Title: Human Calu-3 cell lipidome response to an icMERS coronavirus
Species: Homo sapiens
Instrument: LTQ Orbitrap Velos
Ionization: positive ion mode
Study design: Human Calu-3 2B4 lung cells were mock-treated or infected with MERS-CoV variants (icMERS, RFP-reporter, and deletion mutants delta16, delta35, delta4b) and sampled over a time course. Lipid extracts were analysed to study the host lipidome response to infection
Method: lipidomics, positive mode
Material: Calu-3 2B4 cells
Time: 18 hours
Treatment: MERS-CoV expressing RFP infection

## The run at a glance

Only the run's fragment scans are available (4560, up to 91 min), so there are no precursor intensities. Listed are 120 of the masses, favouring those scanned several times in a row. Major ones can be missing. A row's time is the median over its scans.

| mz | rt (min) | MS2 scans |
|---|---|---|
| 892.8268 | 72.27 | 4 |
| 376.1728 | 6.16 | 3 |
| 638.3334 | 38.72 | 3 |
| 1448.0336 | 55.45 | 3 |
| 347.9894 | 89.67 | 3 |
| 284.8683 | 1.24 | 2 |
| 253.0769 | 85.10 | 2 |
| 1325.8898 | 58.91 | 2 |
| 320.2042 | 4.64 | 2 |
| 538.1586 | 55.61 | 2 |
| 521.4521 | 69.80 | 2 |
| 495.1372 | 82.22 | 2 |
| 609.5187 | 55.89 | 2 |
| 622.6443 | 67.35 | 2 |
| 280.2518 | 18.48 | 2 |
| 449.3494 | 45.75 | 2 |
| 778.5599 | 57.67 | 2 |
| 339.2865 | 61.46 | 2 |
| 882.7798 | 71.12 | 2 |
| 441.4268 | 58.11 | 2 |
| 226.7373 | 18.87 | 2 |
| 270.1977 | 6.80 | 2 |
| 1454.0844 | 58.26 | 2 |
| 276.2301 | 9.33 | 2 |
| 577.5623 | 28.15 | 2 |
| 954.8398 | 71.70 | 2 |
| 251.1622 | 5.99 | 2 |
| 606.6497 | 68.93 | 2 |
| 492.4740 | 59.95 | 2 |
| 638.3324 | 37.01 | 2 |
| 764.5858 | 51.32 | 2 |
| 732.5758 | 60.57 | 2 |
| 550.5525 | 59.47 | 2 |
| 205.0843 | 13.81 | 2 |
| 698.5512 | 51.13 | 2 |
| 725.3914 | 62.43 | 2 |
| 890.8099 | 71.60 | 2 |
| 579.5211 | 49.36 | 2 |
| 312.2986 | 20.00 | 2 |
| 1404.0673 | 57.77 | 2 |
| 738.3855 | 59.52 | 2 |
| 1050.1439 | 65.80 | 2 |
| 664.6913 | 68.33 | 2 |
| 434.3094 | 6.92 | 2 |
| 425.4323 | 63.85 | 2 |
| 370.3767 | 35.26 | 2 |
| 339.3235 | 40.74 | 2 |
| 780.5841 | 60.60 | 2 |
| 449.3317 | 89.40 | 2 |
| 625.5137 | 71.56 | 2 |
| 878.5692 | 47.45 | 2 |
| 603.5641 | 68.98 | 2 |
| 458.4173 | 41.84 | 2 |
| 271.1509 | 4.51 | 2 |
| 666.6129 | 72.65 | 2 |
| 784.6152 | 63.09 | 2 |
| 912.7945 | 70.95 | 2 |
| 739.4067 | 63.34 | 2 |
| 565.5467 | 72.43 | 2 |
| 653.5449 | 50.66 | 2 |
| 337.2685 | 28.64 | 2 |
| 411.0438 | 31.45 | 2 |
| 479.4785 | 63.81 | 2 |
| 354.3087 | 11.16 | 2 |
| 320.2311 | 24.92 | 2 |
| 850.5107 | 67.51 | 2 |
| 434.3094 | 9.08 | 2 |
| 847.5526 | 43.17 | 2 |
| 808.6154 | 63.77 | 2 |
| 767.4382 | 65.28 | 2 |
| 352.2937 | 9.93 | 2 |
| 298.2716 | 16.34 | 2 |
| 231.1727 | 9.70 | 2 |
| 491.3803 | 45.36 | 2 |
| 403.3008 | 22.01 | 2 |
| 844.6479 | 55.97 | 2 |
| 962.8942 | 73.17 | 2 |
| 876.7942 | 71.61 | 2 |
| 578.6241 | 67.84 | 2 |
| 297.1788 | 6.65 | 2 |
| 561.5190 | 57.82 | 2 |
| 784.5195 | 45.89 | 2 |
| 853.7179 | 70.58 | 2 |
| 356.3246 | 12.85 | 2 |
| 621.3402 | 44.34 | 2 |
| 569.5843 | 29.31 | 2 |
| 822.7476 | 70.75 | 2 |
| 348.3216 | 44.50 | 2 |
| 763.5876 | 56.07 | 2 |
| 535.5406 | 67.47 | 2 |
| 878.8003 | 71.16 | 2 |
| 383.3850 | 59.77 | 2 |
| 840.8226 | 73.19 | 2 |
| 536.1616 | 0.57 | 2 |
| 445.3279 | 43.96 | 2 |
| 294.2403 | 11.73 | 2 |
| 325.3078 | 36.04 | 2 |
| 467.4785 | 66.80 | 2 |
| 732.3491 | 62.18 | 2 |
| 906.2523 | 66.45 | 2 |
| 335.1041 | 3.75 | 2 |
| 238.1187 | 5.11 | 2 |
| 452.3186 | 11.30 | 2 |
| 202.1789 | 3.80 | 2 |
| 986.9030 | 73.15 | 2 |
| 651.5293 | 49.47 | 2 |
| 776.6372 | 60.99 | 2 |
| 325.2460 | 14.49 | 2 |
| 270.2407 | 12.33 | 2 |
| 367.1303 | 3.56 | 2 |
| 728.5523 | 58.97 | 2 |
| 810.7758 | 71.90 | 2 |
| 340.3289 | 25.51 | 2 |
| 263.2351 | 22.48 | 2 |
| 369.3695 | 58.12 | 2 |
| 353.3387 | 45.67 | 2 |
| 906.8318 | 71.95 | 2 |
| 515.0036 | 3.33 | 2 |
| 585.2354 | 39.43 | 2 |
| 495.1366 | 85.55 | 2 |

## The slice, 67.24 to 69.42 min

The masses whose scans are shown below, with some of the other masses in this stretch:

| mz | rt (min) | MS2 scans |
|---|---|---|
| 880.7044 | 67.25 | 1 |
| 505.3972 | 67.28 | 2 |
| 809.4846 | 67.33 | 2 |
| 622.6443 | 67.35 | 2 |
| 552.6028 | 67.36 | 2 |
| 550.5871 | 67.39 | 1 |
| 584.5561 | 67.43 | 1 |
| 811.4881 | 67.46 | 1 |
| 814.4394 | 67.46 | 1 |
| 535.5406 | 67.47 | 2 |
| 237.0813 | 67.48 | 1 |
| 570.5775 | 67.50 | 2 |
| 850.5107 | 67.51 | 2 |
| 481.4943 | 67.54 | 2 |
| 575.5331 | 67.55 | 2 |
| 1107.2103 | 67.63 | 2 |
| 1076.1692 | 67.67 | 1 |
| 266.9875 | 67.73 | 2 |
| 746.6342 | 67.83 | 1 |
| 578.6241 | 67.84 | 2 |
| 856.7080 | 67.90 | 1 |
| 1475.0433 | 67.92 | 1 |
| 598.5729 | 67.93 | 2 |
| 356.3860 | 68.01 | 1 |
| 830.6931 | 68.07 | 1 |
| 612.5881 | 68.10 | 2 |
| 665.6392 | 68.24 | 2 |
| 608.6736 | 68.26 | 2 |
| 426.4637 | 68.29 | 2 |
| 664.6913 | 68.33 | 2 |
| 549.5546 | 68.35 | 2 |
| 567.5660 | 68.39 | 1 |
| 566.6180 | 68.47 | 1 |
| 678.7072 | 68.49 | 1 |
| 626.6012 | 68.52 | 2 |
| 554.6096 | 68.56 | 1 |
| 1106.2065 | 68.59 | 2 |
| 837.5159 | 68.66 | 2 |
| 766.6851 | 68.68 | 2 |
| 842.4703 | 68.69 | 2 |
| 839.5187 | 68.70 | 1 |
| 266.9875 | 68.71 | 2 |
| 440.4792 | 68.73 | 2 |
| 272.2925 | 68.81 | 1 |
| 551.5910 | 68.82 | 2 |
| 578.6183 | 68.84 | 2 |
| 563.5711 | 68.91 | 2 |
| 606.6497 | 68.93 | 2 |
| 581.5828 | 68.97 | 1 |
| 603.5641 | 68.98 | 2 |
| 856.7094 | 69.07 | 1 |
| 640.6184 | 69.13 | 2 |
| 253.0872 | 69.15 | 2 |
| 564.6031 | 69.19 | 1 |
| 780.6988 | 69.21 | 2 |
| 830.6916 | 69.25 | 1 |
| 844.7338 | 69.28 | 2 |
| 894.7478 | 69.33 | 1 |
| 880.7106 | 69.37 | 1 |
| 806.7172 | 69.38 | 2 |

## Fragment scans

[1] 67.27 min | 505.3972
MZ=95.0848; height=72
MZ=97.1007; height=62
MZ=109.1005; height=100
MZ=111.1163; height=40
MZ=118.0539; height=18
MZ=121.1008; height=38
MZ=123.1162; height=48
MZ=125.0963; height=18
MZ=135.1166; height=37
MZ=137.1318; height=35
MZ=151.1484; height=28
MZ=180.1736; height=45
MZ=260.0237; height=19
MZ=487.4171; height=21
Ion formula probably C30H53N2O4+. This scan alone may not settle the call.
Peaks: m/z 95.0848 C7H11+; m/z 97.1007 C7H13+; m/z 109.1005 C8H13+; m/z 111.1163 C8H15+; m/z 121.1008 C9H13+; m/z 123.1162 C9H15+; m/z 125.0963 C8H13O+; m/z 135.1166 C10H15+; m/z 137.1318 C10H17+; m/z 151.1484 C11H19+; m/z 180.1736 C12H22N+

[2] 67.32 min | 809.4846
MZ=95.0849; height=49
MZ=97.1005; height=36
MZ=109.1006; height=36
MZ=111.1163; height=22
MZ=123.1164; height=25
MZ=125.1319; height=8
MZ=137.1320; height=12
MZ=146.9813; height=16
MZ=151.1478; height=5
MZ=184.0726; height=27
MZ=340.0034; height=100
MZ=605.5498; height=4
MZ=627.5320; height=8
By mass alone: 151.1478 C11H19+, 137.1320 C10H17+, 125.1319 C9H17+, 123.1164 C9H15+, 111.1163 C8H15+, 109.1006 C8H13+, 97.1005 C7H13+, 95.0849 C7H11+.

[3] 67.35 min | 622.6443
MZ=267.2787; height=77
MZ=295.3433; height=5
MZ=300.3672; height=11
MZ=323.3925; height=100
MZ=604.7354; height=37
Ion formula probably C41H84NO2+. This scan alone may not settle the call. Some main peaks are unassigned, so the spectrum may be mixed.

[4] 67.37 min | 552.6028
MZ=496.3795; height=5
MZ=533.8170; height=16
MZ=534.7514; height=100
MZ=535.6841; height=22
Likely inorganic or metal-containing ion.

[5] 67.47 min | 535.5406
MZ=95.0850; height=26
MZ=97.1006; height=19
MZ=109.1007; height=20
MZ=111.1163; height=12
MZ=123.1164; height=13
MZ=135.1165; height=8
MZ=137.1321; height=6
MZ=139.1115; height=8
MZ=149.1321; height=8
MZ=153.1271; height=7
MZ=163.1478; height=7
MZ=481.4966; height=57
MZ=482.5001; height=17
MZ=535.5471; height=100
Likely inorganic or metal-containing ion. This scan alone may not settle the call.

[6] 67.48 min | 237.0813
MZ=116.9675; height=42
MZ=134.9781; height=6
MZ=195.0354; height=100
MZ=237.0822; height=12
Likely inorganic or metal-containing ion.

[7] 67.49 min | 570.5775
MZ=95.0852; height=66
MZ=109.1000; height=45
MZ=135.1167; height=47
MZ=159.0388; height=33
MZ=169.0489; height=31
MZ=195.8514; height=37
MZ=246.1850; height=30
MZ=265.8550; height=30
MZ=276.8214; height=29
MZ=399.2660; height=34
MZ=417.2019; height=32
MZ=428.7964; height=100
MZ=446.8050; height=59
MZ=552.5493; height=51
Ion formula probably C36H76NO3+. This scan alone may not settle the call.

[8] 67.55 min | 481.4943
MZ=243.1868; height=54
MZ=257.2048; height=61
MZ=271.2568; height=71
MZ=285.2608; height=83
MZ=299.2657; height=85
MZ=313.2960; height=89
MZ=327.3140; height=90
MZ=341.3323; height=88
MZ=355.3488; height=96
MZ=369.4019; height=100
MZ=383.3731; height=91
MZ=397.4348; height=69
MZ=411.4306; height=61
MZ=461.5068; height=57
Ion formula probably C32H65O2+. This scan alone may not settle the call. Some main peaks are unassigned, so the spectrum may be mixed.

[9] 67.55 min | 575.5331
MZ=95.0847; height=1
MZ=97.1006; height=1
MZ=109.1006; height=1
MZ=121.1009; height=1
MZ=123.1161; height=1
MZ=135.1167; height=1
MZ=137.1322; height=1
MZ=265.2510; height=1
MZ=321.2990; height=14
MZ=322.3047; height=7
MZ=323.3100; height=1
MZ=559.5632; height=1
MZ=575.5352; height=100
Ion formula probably C36H72NaO3+. Another ion of the same compound would help confirm this.

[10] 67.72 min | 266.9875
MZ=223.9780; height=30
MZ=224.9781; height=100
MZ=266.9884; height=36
Likely inorganic or metal-containing ion.

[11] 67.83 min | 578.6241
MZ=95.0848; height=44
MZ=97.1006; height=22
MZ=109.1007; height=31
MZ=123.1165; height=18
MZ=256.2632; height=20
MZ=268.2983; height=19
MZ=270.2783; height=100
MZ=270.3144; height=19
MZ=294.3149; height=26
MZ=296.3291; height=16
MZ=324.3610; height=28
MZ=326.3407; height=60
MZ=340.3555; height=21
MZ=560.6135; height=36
By mass alone: 123.1165 C9H15+, 109.1007 C8H13+, 97.1006 C7H13+, 95.0848 C7H11+.

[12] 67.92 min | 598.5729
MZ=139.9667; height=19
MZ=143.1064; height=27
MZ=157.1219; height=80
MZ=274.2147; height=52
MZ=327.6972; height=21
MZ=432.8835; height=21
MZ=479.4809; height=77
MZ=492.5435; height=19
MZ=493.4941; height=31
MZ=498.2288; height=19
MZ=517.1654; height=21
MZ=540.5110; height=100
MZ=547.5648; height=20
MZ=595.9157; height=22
Ion formula probably C37H76NO4+.
Peaks: m/z 143.1064 C8H15O2+; m/z 157.1219 C9H17O2+; m/z 479.4809 C32H63O2+; m/z 493.4941 C33H65O2+

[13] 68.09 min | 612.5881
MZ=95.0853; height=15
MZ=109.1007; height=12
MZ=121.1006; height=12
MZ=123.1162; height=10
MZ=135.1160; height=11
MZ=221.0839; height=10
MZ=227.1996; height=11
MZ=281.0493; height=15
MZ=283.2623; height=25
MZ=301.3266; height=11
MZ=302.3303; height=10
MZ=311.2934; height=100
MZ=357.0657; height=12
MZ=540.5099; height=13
Ion C38H78NO4+, likely [M+NH4]+ of C38H74O4; structure open.
Peaks: m/z 95.0853 C7H11+; m/z 109.1007 C8H13+; m/z 121.1006 C9H13+; m/z 123.1162 C9H15+; m/z 135.1160 C10H15+; m/z 227.1996 C14H27O2+; m/z 283.2623 C18H35O2+; m/z 311.2934 C20H39O2+
Structure candidates for C38H74O4 [M+NH4]+, most likely first: 0.46 Glycol distearate, CCCCCCCCCCCCCCCCCC(=O)OCCOC(=O)CCCCCCCCCCCCCCCCC; 0.13 1-hexadecanoyloxybutan-2-yl octadecanoate, CCCCCCCCCCCCCCCCCC(=O)OC(CC)COC(=O)CCCCCCCCCCCCCCC; 0.03 ethyl 12-octadecanoyloxyoctadecanoate, CCCCCCCCCCCCCCCCCC(=O)OC(CCCCCC)CCCCCCCCCCC(=O)OCC; 0.38 other

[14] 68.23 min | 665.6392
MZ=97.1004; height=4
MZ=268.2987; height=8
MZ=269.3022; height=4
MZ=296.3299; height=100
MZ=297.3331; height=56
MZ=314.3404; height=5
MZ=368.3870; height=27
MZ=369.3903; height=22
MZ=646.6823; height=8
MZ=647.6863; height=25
Ion formula probably C43H85O4+. This scan alone may not settle the call. Some main peaks are unassigned, so the spectrum may be mixed.

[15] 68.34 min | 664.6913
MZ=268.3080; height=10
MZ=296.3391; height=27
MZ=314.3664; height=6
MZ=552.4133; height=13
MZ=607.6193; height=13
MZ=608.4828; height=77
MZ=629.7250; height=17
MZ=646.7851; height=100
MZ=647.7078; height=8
Composition C44H90NO2+; not identified further. This scan alone may not settle the call. Some main peaks are unassigned, so the spectrum may be mixed.

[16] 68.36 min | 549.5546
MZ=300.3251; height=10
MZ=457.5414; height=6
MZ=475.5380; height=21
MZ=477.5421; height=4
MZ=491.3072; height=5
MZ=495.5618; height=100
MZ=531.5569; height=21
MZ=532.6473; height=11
Ion formula probably C37H73O2+. This scan alone may not settle the call.

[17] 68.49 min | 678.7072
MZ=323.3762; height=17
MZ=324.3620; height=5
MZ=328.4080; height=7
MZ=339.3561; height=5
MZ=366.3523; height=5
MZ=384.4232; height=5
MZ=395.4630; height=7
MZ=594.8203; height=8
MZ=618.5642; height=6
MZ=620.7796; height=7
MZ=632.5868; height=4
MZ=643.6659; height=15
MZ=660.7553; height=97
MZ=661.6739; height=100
Ion formula probably C45H92NO2+.

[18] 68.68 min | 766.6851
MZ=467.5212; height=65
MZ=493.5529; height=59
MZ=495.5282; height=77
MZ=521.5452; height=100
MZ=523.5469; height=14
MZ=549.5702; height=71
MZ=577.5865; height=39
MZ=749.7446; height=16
Composition C47H92NO6+; not identified further. This scan alone may not settle the call.

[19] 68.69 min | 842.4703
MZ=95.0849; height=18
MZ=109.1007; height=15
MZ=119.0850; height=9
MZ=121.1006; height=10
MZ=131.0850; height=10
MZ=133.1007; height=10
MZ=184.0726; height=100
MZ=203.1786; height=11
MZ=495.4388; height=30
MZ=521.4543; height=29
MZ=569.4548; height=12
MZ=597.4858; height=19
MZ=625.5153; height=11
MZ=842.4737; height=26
By mass alone: 133.1007 C10H13+, 131.0850 C10H11+, 121.1006 C9H13+, 119.0850 C9H11+, 109.1007 C8H13+, 95.0849 C7H11+.

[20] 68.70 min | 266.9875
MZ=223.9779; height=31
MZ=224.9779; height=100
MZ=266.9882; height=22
Likely inorganic or metal-containing ion.

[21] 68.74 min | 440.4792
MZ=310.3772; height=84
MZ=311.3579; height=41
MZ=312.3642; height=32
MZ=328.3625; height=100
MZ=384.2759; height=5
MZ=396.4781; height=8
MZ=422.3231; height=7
Composition C29H62NO+; not identified further. This scan alone may not settle the call. Some main peaks are unassigned, so the spectrum may be mixed.

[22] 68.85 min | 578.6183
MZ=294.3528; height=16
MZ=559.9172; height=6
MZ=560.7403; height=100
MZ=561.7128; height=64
Composition C39H80NO+; not identified further. This scan alone may not settle the call.

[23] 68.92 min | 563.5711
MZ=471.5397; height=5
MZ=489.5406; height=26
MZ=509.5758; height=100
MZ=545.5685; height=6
Ion formula probably C38H75O2+. This scan alone may not settle the call. Some main peaks are unassigned, so the spectrum may be mixed.

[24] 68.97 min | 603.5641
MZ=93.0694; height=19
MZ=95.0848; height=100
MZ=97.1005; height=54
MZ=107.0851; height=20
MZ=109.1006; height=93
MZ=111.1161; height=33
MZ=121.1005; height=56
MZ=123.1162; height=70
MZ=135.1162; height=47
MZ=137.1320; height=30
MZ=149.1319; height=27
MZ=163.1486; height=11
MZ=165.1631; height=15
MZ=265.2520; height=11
Ion formula probably C38H76NaO3+. Another ion of the same compound would help confirm this.
Peaks: m/z 93.0694 C7H9+; m/z 95.0848 C7H11+; m/z 97.1005 C7H13+; m/z 107.0851 C8H11+; m/z 109.1006 C8H13+; m/z 111.1161 C8H15+; m/z 121.1005 C9H13+; m/z 123.1162 C9H15+; m/z 135.1162 C10H15+; m/z 137.1320 C10H17+; m/z 149.1319 C11H17+; m/z 165.1631 C12H21+; m/z 265.2520 C18H33O+

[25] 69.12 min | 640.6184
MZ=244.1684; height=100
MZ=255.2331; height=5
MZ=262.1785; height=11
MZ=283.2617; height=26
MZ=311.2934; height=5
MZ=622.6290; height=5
Ion formula probably C40H82NO4+. This scan alone may not settle the call.

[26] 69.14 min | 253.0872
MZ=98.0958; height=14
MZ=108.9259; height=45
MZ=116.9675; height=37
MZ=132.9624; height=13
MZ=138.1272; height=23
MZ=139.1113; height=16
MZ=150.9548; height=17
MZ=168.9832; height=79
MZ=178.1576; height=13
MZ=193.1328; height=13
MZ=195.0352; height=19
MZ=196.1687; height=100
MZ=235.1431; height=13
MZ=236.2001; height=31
By mass alone: 139.1113 C9H15O+.

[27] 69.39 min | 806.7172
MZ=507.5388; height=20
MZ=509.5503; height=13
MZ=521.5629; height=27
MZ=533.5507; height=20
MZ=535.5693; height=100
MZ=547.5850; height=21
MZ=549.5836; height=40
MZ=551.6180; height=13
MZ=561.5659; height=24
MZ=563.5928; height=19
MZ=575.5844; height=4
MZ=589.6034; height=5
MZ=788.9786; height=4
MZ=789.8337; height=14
Ion formula probably C50H96NO6+.

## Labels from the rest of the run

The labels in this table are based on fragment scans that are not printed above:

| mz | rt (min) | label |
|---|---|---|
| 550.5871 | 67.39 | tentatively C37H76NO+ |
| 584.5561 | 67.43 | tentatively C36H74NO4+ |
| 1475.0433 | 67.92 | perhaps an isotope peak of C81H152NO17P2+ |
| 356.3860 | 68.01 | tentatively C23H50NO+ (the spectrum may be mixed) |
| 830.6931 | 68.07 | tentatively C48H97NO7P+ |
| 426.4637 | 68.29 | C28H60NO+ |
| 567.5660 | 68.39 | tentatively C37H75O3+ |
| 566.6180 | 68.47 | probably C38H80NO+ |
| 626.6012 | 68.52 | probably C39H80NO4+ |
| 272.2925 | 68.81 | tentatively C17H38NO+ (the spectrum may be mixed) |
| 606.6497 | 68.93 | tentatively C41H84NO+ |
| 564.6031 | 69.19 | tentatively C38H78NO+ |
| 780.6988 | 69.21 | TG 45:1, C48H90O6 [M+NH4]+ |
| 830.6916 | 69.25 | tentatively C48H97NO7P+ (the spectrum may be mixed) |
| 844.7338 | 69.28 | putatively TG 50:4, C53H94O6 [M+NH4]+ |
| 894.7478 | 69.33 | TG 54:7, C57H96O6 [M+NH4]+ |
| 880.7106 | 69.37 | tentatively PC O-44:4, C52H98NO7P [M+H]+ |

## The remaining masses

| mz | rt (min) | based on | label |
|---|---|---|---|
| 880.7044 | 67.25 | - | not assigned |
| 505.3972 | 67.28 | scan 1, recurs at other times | tentatively C30H53N2O4+ (perhaps background, or a peak's tail) |
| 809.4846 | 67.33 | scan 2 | not assigned |
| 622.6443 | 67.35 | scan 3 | tentatively C41H84NO2+ (the spectrum may be mixed) |
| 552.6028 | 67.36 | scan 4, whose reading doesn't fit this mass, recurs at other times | not assigned (perhaps background, or a peak's tail) |
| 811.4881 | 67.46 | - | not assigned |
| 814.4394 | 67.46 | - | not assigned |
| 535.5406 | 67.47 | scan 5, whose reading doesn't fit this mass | not assigned |
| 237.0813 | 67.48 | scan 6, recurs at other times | probably an inorganic or metal-containing ion (perhaps background, or a peak's tail) |
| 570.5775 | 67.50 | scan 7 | tentatively C36H76NO3+ |
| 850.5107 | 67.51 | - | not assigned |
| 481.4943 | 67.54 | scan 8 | tentatively C32H65O2+ (the spectrum may be mixed) |
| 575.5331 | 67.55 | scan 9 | tentatively C36H72NaO3+ |
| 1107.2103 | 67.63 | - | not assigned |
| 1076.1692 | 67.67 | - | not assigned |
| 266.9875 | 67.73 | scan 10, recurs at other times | probably an inorganic or metal-containing ion (perhaps background, or a peak's tail) |
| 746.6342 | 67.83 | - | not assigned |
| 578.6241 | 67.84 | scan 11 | not assigned |
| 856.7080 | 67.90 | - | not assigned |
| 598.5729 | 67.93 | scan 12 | tentatively C37H76NO4+ |
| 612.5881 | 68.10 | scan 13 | probably C38H74O4 [M+NH4]+ |
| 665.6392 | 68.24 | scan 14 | tentatively C43H85O4+ (the spectrum may be mixed) |
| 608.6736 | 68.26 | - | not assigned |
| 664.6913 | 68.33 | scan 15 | probably C44H90NO2+ (the spectrum may be mixed) |
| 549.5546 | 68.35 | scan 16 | tentatively C37H73O2+ |
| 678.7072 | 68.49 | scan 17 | tentatively C45H92NO2+ |
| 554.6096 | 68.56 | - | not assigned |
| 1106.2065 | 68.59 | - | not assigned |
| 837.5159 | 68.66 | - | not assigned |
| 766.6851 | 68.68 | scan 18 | probably C47H92NO6+ |
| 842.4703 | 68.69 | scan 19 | not assigned |
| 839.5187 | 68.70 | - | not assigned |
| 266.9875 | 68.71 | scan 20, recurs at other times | probably an inorganic or metal-containing ion (perhaps background, or a peak's tail) |
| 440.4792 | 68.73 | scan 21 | probably C29H62NO+ (the spectrum may be mixed) |
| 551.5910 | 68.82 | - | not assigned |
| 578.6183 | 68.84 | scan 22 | probably C39H80NO+ |
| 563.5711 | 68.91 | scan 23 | tentatively C38H75O2+ (the spectrum may be mixed) |
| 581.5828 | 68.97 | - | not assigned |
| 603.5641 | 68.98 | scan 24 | tentatively C38H76NaO3+ |
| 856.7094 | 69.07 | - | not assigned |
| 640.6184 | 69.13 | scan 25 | tentatively C40H82NO4+ |
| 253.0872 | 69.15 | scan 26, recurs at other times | not assigned (perhaps background, or a peak's tail) |
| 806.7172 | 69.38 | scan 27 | tentatively C50H96NO6+ |